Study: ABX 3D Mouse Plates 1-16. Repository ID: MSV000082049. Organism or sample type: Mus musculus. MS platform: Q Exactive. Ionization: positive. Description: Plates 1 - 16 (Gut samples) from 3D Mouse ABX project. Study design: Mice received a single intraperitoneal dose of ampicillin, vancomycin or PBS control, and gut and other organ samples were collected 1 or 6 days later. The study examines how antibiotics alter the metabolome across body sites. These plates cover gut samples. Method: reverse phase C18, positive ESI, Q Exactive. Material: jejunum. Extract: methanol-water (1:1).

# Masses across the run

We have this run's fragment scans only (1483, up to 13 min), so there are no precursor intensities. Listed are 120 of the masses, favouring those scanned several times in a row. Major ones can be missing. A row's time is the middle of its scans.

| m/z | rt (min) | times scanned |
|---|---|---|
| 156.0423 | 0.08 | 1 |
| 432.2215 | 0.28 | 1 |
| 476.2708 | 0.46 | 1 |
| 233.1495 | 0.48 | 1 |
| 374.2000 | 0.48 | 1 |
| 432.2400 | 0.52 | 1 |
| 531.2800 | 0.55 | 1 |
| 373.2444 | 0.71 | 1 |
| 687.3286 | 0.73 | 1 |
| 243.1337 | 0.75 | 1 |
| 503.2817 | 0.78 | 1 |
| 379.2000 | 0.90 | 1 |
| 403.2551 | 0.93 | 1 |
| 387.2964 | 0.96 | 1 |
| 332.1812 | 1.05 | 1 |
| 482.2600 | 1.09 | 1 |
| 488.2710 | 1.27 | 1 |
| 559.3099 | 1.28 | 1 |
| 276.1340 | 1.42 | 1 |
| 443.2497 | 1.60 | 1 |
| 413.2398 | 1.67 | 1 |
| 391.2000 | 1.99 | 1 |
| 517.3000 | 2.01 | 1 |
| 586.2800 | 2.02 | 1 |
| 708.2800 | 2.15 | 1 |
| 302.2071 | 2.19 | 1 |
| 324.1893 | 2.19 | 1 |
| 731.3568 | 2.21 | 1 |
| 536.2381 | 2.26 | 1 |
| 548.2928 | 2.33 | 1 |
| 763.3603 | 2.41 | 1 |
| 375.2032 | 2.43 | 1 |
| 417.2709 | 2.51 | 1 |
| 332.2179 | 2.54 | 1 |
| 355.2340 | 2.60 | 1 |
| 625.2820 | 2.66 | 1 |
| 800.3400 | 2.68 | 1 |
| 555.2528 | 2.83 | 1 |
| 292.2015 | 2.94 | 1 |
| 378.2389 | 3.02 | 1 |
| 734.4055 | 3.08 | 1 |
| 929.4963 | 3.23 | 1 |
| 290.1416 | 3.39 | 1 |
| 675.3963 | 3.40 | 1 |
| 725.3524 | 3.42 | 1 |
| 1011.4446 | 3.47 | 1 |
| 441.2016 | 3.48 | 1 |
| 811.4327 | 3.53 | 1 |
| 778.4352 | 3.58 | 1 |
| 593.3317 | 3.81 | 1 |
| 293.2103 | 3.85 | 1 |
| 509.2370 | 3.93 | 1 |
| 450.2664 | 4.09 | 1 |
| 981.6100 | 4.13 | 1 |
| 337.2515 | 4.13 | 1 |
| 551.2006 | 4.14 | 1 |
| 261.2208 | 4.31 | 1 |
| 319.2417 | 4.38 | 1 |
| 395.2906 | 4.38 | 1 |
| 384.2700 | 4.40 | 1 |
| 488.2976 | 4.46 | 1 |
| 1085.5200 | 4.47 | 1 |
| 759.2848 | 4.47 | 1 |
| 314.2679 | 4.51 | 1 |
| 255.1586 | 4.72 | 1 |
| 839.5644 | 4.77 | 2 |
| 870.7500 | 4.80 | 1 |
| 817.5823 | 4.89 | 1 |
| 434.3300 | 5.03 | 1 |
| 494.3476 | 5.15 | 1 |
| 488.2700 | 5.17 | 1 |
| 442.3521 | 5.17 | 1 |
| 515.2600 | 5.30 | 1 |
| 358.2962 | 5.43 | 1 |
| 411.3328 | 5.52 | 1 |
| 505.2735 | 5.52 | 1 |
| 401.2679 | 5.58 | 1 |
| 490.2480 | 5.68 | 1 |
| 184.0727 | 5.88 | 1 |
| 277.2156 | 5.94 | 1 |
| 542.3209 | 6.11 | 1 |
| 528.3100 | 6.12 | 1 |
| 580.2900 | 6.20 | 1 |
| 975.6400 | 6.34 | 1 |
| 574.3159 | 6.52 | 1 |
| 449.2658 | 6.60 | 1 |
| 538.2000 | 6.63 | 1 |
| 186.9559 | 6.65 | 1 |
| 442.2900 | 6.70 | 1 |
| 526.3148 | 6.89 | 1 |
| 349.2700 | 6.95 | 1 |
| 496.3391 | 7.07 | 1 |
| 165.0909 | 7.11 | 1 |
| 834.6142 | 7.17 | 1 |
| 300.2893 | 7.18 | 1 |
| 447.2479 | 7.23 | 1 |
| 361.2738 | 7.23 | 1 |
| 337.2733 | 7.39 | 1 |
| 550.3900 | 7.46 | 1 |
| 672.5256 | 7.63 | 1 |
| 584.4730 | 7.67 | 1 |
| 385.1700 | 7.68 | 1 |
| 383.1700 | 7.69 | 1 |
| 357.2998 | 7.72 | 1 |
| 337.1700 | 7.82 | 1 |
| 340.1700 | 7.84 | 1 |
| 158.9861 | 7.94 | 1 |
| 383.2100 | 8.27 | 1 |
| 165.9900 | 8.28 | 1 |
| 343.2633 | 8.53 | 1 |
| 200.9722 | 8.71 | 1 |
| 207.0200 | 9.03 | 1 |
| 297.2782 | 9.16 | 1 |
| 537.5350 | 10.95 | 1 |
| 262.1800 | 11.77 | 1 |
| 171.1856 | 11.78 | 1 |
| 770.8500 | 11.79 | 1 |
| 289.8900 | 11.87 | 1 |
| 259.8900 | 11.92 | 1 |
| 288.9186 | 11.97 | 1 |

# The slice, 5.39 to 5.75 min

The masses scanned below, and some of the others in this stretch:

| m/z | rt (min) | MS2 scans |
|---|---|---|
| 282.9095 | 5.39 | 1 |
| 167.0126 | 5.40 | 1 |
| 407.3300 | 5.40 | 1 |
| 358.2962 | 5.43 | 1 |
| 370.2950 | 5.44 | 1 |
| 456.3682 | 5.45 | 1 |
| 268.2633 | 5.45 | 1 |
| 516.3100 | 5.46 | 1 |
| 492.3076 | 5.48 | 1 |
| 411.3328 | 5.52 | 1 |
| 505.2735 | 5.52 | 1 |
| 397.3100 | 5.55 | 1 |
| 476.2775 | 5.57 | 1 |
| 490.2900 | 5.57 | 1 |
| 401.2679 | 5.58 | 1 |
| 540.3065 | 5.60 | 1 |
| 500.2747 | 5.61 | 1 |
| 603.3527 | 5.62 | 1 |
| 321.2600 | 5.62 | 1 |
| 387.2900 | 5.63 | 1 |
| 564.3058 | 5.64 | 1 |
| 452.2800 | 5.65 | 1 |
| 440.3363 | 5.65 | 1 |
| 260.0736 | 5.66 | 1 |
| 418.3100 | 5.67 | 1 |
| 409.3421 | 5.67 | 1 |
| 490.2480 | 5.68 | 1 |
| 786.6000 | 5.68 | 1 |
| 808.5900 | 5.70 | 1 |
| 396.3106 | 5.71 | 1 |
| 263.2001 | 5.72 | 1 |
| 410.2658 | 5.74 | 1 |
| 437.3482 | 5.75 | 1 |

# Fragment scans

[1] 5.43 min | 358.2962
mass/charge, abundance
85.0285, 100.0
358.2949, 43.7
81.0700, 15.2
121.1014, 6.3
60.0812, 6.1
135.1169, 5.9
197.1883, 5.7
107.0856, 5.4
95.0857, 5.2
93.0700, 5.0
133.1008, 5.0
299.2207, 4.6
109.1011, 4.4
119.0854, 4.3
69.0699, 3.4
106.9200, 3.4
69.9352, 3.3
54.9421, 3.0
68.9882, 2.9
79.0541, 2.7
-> Level 3: CAR 13:0 | C20H39NO4 | [M+H]+.
Peak formulas, by exact mass:
60.0812 = C3H10N+
81.0700 = C6H9+
85.0285 = C4H5O2+
93.0700 = C7H9+
95.0857 = C7H11+
107.0856 = C8H11+
109.1011 = C8H13+
119.0854 = C9H11+
121.1014 = C9H13+
133.1008 = C10H13+
135.1169 = C10H15+
299.2207 = C17H31O4+
358.2949 = C20H40NO4+ (precursor)

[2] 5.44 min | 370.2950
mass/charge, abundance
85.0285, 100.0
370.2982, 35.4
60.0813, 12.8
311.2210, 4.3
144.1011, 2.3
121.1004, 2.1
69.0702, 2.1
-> CAR 14:1, C21H39NO4, [M+H]+; acylcarnitine by its class-specific fragments.
Peak formulas, by exact mass:
60.0813 = C3H10N+
85.0285 = C4H5O2+
311.2210 = C18H31O4+
370.2982 = C21H40NO4+ (precursor)

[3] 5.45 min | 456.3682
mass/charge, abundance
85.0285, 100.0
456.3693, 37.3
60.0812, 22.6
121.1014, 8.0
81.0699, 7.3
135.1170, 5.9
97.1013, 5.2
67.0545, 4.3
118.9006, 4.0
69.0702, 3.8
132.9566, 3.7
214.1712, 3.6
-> Fragments are those of a acylcarnitine. Mass fits CAR 19:1;O, C26H49NO5, as [M+H]+.
Peak formulas, by exact mass:
60.0812 = C3H10N+
67.0545 = C5H7+
81.0699 = C6H9+
85.0285 = C4H5O2+
97.1013 = C7H13+
121.1014 = C9H13+
135.1170 = C10H15+
456.3693 = C26H50NO5+ (precursor)

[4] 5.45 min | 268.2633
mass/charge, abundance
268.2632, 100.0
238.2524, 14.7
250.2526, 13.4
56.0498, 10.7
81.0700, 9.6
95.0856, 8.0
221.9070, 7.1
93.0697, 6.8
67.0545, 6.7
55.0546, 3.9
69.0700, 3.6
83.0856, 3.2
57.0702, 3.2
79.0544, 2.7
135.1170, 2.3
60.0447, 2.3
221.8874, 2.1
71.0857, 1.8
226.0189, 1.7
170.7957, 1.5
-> Composition C17H34NO+; not identified further. Confidence 1.00.
Peak formulas, by exact mass:
55.0546 = C4H7+
56.0498 = C3H6N+
57.0702 = C4H9+
60.0447 = C2H6NO+
67.0545 = C5H7+
69.0700 = C5H9+
71.0857 = C5H11+
79.0544 = C6H7+
81.0700 = C6H9+
83.0856 = C6H11+
93.0697 = C7H9+
95.0856 = C7H11+
135.1170 = C10H15+
238.2524 = C16H32N+
250.2526 = C17H32N+
268.2632 = C17H34NO+ (precursor)

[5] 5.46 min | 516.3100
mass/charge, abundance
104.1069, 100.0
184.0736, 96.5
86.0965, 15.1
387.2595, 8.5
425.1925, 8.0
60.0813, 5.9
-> LPC 18:4, C26H46NO7P, [M+H]+; lysophosphatidylcholine by its class-specific fragments.
Peak formulas, by exact mass:
60.0813 = C3H10N+
86.0965 = C5H12N+
104.1069 = C5H14NO+
184.0736 = C5H15NO4P+

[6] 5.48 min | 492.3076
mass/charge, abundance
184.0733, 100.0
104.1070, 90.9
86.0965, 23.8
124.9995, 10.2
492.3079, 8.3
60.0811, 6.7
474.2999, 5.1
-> Fragments are those of a lysophosphatidylcholine. Mass fits LPC 16:2, C24H46NO7P, as [M+H]+. The chain is known only by its carbons and double bonds.
Peak formulas, by exact mass:
60.0811 = C3H10N+
86.0965 = C5H12N+
104.1070 = C5H14NO+
124.9995 = C2H6O4P+
184.0733 = C5H15NO4P+
474.2999 = C24H45NO6P+
492.3079 = C24H47NO7P+ (precursor)

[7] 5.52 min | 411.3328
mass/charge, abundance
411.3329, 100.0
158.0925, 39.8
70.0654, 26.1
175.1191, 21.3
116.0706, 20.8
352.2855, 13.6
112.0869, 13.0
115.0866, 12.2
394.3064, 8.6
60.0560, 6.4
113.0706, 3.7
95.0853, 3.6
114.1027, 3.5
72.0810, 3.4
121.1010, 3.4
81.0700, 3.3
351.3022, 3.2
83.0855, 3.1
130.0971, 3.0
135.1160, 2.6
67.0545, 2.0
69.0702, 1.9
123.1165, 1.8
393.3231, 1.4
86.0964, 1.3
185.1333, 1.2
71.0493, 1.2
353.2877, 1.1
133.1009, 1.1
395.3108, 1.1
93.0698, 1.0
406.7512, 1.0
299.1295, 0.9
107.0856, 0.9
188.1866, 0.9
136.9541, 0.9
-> C22H42N4O3, seen as [M+H]+: FA 16:1 amide of arginine. The chain is known only by its carbons and double bonds.
Peak formulas, by exact mass:
67.0545 = C5H7+
69.0702 = C5H9+
70.0654 = C4H8N+
71.0493 = C4H7O+
72.0810 = C4H10N+
81.0700 = C6H9+
83.0855 = C6H11+
93.0698 = C7H9+
95.0853 = C7H11+
107.0856 = C8H11+
112.0869 = C5H10N3+
113.0706 = C5H9N2O+
114.1027 = C5H12N3+
115.0866 = C5H11N2O+
116.0706 = C5H10NO2+
121.1010 = C9H13+
123.1165 = C9H15+
130.0971 = C5H12N3O+
133.1009 = C10H13+
135.1160 = C10H15+
158.0925 = C6H12N3O2+
175.1191 = C6H15N4O2+
352.2855 = C21H38NO3+
411.3329 = C22H43N4O3+ (precursor)

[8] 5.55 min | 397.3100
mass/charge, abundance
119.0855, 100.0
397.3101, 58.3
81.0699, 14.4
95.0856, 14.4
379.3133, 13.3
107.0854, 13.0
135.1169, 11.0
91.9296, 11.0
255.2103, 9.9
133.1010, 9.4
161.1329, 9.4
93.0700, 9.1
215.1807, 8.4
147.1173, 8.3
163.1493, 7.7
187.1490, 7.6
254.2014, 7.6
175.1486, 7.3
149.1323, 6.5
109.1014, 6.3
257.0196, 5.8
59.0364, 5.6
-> Composition C27H41O2+; not identified further. Confidence 0.98. Class: Steroids and steroid derivatives.
Peak formulas, by exact mass:
81.0699 = C6H9+
93.0700 = C7H9+
95.0856 = C7H11+
107.0854 = C8H11+
109.1014 = C8H13+
119.0855 = C9H11+
133.1010 = C10H13+
135.1169 = C10H15+
147.1173 = C11H15+
149.1323 = C11H17+
161.1329 = C12H17+
175.1486 = C13H19+
187.1490 = C14H19+
255.2103 = C19H27+
397.3101 = C27H41O2+ (precursor)

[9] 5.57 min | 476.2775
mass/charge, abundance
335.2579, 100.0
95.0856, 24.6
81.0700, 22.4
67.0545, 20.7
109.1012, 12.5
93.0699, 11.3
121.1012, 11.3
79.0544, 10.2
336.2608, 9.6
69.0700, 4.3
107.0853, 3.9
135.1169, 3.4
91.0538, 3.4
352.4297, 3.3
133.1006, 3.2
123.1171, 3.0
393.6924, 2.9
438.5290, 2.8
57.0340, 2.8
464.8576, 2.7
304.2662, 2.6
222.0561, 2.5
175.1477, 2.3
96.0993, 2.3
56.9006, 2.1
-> LPE 18:3, C23H42NO7P, [M+H]+; lysophosphatidylethanolamine by its class-specific fragments.
Peak formulas, by exact mass:
67.0545 = C5H7+
69.0700 = C5H9+
79.0544 = C6H7+
81.0700 = C6H9+
93.0699 = C7H9+
95.0856 = C7H11+
109.1012 = C8H13+
121.1012 = C9H13+
335.2579 = C21H35O3+

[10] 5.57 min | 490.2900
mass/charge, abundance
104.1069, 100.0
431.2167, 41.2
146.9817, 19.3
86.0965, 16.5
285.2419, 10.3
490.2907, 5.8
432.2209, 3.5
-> Lipid LPC 14:0 (C22H46NO7P, [M+Na]+), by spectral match.
Peak formulas, by exact mass:
86.0965 = C5H12N+
104.1069 = C5H14NO+
146.9817 = C2H5NaO4P+
285.2419 = C17H33O3+
431.2167 = C19H37NaO7P+
490.2907 = C22H46NNaO7P+ (precursor)

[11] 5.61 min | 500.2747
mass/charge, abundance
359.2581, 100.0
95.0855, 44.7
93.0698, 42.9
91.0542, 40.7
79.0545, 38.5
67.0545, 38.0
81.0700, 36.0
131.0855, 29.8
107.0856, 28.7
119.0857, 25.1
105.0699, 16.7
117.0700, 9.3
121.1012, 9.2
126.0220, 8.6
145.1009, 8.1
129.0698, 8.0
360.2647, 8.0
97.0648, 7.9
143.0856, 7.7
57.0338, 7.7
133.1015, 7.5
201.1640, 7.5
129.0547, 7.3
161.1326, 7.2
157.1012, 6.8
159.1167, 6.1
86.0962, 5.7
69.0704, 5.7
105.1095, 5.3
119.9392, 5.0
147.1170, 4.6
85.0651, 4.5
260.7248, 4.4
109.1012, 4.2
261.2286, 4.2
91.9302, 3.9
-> Fragments are those of a lysophosphatidylethanolamine. Mass fits LPE 20:5, C25H42NO7P, as [M+H]+.
Peak formulas, by exact mass:
57.0338 = C3H5O+
67.0545 = C5H7+
69.0704 = C5H9+
79.0545 = C6H7+
81.0700 = C6H9+
85.0651 = C5H9O+
91.0542 = C7H7+
93.0698 = C7H9+
95.0855 = C7H11+
97.0648 = C6H9O+
105.0699 = C8H9+
107.0856 = C8H11+
109.1012 = C8H13+
117.0700 = C9H9+
119.0857 = C9H11+
121.1012 = C9H13+
129.0547 = C6H9O3+
129.0698 = C10H9+
131.0855 = C10H11+
133.1015 = C10H13+
143.0856 = C11H11+
145.1009 = C11H13+
147.1170 = C11H15+
157.1012 = C12H13+
159.1167 = C12H15+
161.1326 = C12H17+
201.1640 = C15H21+
359.2581 = C23H35O3+
360.2647 = C19H39NO3P+

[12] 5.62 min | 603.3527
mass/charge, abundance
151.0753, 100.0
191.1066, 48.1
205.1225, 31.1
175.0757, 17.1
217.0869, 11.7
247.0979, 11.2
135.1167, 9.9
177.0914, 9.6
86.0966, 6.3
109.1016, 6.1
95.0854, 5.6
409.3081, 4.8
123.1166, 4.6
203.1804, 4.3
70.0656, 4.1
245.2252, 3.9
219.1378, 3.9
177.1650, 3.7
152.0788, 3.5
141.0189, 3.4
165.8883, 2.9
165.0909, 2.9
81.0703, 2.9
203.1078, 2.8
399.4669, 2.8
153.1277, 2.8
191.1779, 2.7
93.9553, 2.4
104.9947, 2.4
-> Composition C34H51O9+; not identified further. Confidence 0.92.
Peak formulas, by exact mass:
95.0854 = C7H11+
109.1016 = C8H13+
123.1166 = C9H15+
135.1167 = C10H15+
151.0753 = C9H11O2+
175.0757 = C11H11O2+
177.0914 = C11H13O2+
191.1066 = C12H15O2+
203.1804 = C15H23+
205.1225 = C13H17O2+
217.0869 = C13H13O3+

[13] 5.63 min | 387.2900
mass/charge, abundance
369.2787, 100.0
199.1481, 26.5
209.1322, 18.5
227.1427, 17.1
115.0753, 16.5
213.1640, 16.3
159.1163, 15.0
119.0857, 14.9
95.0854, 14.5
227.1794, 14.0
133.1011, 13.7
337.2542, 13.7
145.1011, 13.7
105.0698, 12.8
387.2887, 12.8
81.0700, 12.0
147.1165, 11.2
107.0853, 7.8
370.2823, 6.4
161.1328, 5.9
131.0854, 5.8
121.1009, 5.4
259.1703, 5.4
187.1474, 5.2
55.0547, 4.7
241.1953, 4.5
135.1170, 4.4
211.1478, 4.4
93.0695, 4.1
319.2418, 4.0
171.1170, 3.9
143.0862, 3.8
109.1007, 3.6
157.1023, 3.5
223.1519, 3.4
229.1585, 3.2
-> Composition C25H39O3+; not identified further. Confidence 1.00.
Peak formulas, by exact mass:
55.0547 = C4H7+
81.0700 = C6H9+
93.0695 = C7H9+
95.0854 = C7H11+
105.0698 = C8H9+
107.0853 = C8H11+
115.0753 = C6H11O2+
119.0857 = C9H11+
121.1009 = C9H13+
131.0854 = C10H11+
133.1011 = C10H13+
135.1170 = C10H15+
145.1011 = C11H13+
147.1165 = C11H15+
159.1163 = C12H15+
161.1328 = C12H17+
187.1474 = C14H19+
199.1481 = C15H19+
209.1322 = C16H17+
211.1478 = C16H19+
213.1640 = C16H21+
227.1427 = C16H19O+
227.1794 = C17H23+
241.1953 = C18H25+
259.1703 = C17H23O2+
369.2787 = C25H37O2+
387.2887 = C25H39O3+ (precursor)

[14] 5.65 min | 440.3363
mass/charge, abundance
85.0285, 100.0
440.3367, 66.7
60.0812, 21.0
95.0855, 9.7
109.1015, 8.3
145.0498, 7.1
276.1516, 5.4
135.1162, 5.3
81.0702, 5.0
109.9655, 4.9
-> Level 3: CAR 18:2;O | C25H45NO5 | [M+H]+. Only the carbons, unsaturation and extra oxygens of the chain are known.
Peak formulas, by exact mass:
60.0812 = C3H10N+
81.0702 = C6H9+
85.0285 = C4H5O2+
95.0855 = C7H11+
109.1015 = C8H13+
135.1162 = C10H15+
145.0498 = C6H9O4+
440.3367 = C25H46NO5+ (precursor)

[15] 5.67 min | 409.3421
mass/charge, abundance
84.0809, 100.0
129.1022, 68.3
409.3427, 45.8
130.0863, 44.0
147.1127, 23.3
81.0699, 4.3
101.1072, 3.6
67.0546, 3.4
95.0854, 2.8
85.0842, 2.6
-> FA 18:2 amide of lysine, C24H44N2O3, [M+H]+ (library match).
Peak formulas, by exact mass:
67.0546 = C5H7+
81.0699 = C6H9+
84.0809 = C5H10N+
95.0854 = C7H11+
101.1072 = C5H13N2+
129.1022 = C6H13N2O+
130.0863 = C6H12NO2+
147.1127 = C6H15N2O2+
409.3427 = C24H45N2O3+ (precursor)

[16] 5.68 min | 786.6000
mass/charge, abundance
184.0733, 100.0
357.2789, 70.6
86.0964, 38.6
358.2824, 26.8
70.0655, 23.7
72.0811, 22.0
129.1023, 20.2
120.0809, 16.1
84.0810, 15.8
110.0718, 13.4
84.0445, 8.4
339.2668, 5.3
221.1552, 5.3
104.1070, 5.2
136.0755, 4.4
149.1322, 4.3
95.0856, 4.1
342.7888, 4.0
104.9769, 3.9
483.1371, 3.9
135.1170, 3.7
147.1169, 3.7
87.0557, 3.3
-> Fragments are those of a phosphatidylcholine. Mass fits PC 36:2, C44H84NO8P, as [M+H]+. Sum composition; the individual chains are not resolved.
Peak formulas, by exact mass:
70.0655 = C4H8N+
72.0811 = C4H10N+
84.0445 = C4H6NO+
84.0810 = C5H10N+
86.0964 = C5H12N+
95.0856 = C7H11+
104.1070 = C5H14NO+
120.0809 = C8H10N+
136.0755 = C8H10NO+
149.1322 = C11H17+
184.0733 = C5H15NO4P+
339.2668 = C17H40O4P+
357.2789 = C24H37O2+

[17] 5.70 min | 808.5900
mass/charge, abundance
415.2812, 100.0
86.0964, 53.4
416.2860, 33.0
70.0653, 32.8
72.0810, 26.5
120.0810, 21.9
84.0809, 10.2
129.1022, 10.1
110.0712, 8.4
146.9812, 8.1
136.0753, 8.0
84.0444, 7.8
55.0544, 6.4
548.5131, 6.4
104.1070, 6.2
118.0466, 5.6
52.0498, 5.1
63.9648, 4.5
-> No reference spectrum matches. No formula scored well. Fragments with one fitting formula: 129.1022 C6H13N2O+, 120.0810 C8H10N+, 110.0712 C5H8N3+, 104.1070 C5H14NO+, 86.0964 C5H12N+, 84.0809 C5H10N+, 84.0444 C4H6NO+, 72.0810 C4H10N+, 70.0653 C4H8N+, 55.0544 C4H7+. Often a marker: 120.0810 (phenylalanine immonium), 86.0964 (leucine or isoleucine immonium), 70.0653 (proline immonium); isomers are possible.

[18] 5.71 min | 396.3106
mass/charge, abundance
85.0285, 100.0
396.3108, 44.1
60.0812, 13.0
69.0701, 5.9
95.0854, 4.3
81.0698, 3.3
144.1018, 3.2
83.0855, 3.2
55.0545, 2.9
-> Composition C23H42NO4+; not identified further. Confidence 1.00.
Peak formulas, by exact mass:
60.0812 = C3H10N+
69.0701 = C5H9+
85.0285 = C4H5O2+
95.0854 = C7H11+
396.3108 = C23H42NO4+ (precursor)

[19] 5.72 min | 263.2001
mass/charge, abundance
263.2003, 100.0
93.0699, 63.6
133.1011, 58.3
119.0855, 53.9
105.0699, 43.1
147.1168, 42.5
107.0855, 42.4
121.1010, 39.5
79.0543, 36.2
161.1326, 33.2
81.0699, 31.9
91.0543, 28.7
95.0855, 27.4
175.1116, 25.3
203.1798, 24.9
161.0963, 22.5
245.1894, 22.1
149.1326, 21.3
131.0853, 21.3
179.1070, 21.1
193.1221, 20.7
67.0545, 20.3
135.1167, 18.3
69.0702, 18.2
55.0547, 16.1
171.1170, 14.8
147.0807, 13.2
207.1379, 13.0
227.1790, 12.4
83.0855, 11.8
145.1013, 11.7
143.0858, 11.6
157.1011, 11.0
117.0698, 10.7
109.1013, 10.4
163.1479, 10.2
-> Composition C17H27O2+; not identified further. Confidence 1.00.
Peak formulas, by exact mass:
55.0547 = C4H7+
67.0545 = C5H7+
69.0702 = C5H9+
79.0543 = C6H7+
81.0699 = C6H9+
83.0855 = C6H11+
91.0543 = C7H7+
93.0699 = C7H9+
95.0855 = C7H11+
105.0699 = C8H9+
107.0855 = C8H11+
109.1013 = C8H13+
117.0698 = C9H9+
119.0855 = C9H11+
121.1010 = C9H13+
131.0853 = C10H11+
133.1011 = C10H13+
135.1167 = C10H15+
143.0858 = C11H11+
145.1013 = C11H13+
147.0807 = C10H11O+
147.1168 = C11H15+
149.1326 = C11H17+
161.0963 = C11H13O+
161.1326 = C12H17+
163.1479 = C12H19+
175.1116 = C12H15O+
179.1070 = C11H15O2+
193.1221 = C12H17O2+
203.1798 = C15H23+
207.1379 = C13H19O2+
227.1790 = C17H23+
245.1894 = C17H25O+
263.2003 = C17H27O2+ (precursor)

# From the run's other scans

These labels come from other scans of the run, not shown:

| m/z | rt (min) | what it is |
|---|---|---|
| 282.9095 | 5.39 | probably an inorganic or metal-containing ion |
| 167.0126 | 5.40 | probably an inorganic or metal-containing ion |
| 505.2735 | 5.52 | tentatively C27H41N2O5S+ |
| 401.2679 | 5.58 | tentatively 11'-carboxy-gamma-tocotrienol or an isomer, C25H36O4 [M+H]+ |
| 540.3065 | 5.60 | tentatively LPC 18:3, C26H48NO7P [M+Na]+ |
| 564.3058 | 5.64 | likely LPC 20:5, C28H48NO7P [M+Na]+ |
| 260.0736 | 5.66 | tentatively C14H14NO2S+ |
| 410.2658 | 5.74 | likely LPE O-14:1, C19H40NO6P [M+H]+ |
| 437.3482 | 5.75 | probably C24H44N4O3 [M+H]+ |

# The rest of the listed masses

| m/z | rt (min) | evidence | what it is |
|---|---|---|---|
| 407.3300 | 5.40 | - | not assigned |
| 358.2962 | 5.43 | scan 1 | CAR 13:0, C20H39NO4 [M+H]+ |
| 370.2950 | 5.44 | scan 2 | CAR 14:1, C21H39NO4 [M+H]+ |
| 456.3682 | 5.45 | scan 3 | CAR 19:1;O, C26H49NO5 [M+H]+ |
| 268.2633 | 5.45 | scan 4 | C17H34NO+ |
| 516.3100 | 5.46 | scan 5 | LPC 18:4, C26H46NO7P [M+H]+ |
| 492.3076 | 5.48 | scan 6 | LPC 16:2, C24H46NO7P [M+H]+ |
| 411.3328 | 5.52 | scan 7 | putatively FA 16:1 amide of arginine, C22H42N4O3 [M+H]+ |
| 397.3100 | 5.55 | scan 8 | C27H41O2+ |
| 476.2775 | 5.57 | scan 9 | LPE 18:3, C23H42NO7P [M+H]+ |
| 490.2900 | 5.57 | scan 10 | putatively LPC 14:0, C22H46NO7P [M+Na]+ |
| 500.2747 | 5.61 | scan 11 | LPE 20:5, C25H42NO7P [M+H]+ |
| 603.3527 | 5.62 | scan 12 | C34H51O9+ |
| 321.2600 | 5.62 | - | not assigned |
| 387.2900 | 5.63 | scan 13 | C25H39O3+ |
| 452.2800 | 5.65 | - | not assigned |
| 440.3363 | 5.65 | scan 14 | CAR 18:2;O, C25H45NO5 [M+H]+ |
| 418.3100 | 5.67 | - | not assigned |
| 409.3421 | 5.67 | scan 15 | putatively FA 18:2 amide of lysine, C24H44N2O3 [M+H]+ |
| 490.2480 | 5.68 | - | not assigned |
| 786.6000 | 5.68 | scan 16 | PC 36:2, C44H84NO8P [M+H]+ |
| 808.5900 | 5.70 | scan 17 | not assigned |
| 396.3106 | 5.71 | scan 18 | C23H42NO4+ |
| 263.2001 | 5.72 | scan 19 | C17H27O2+ |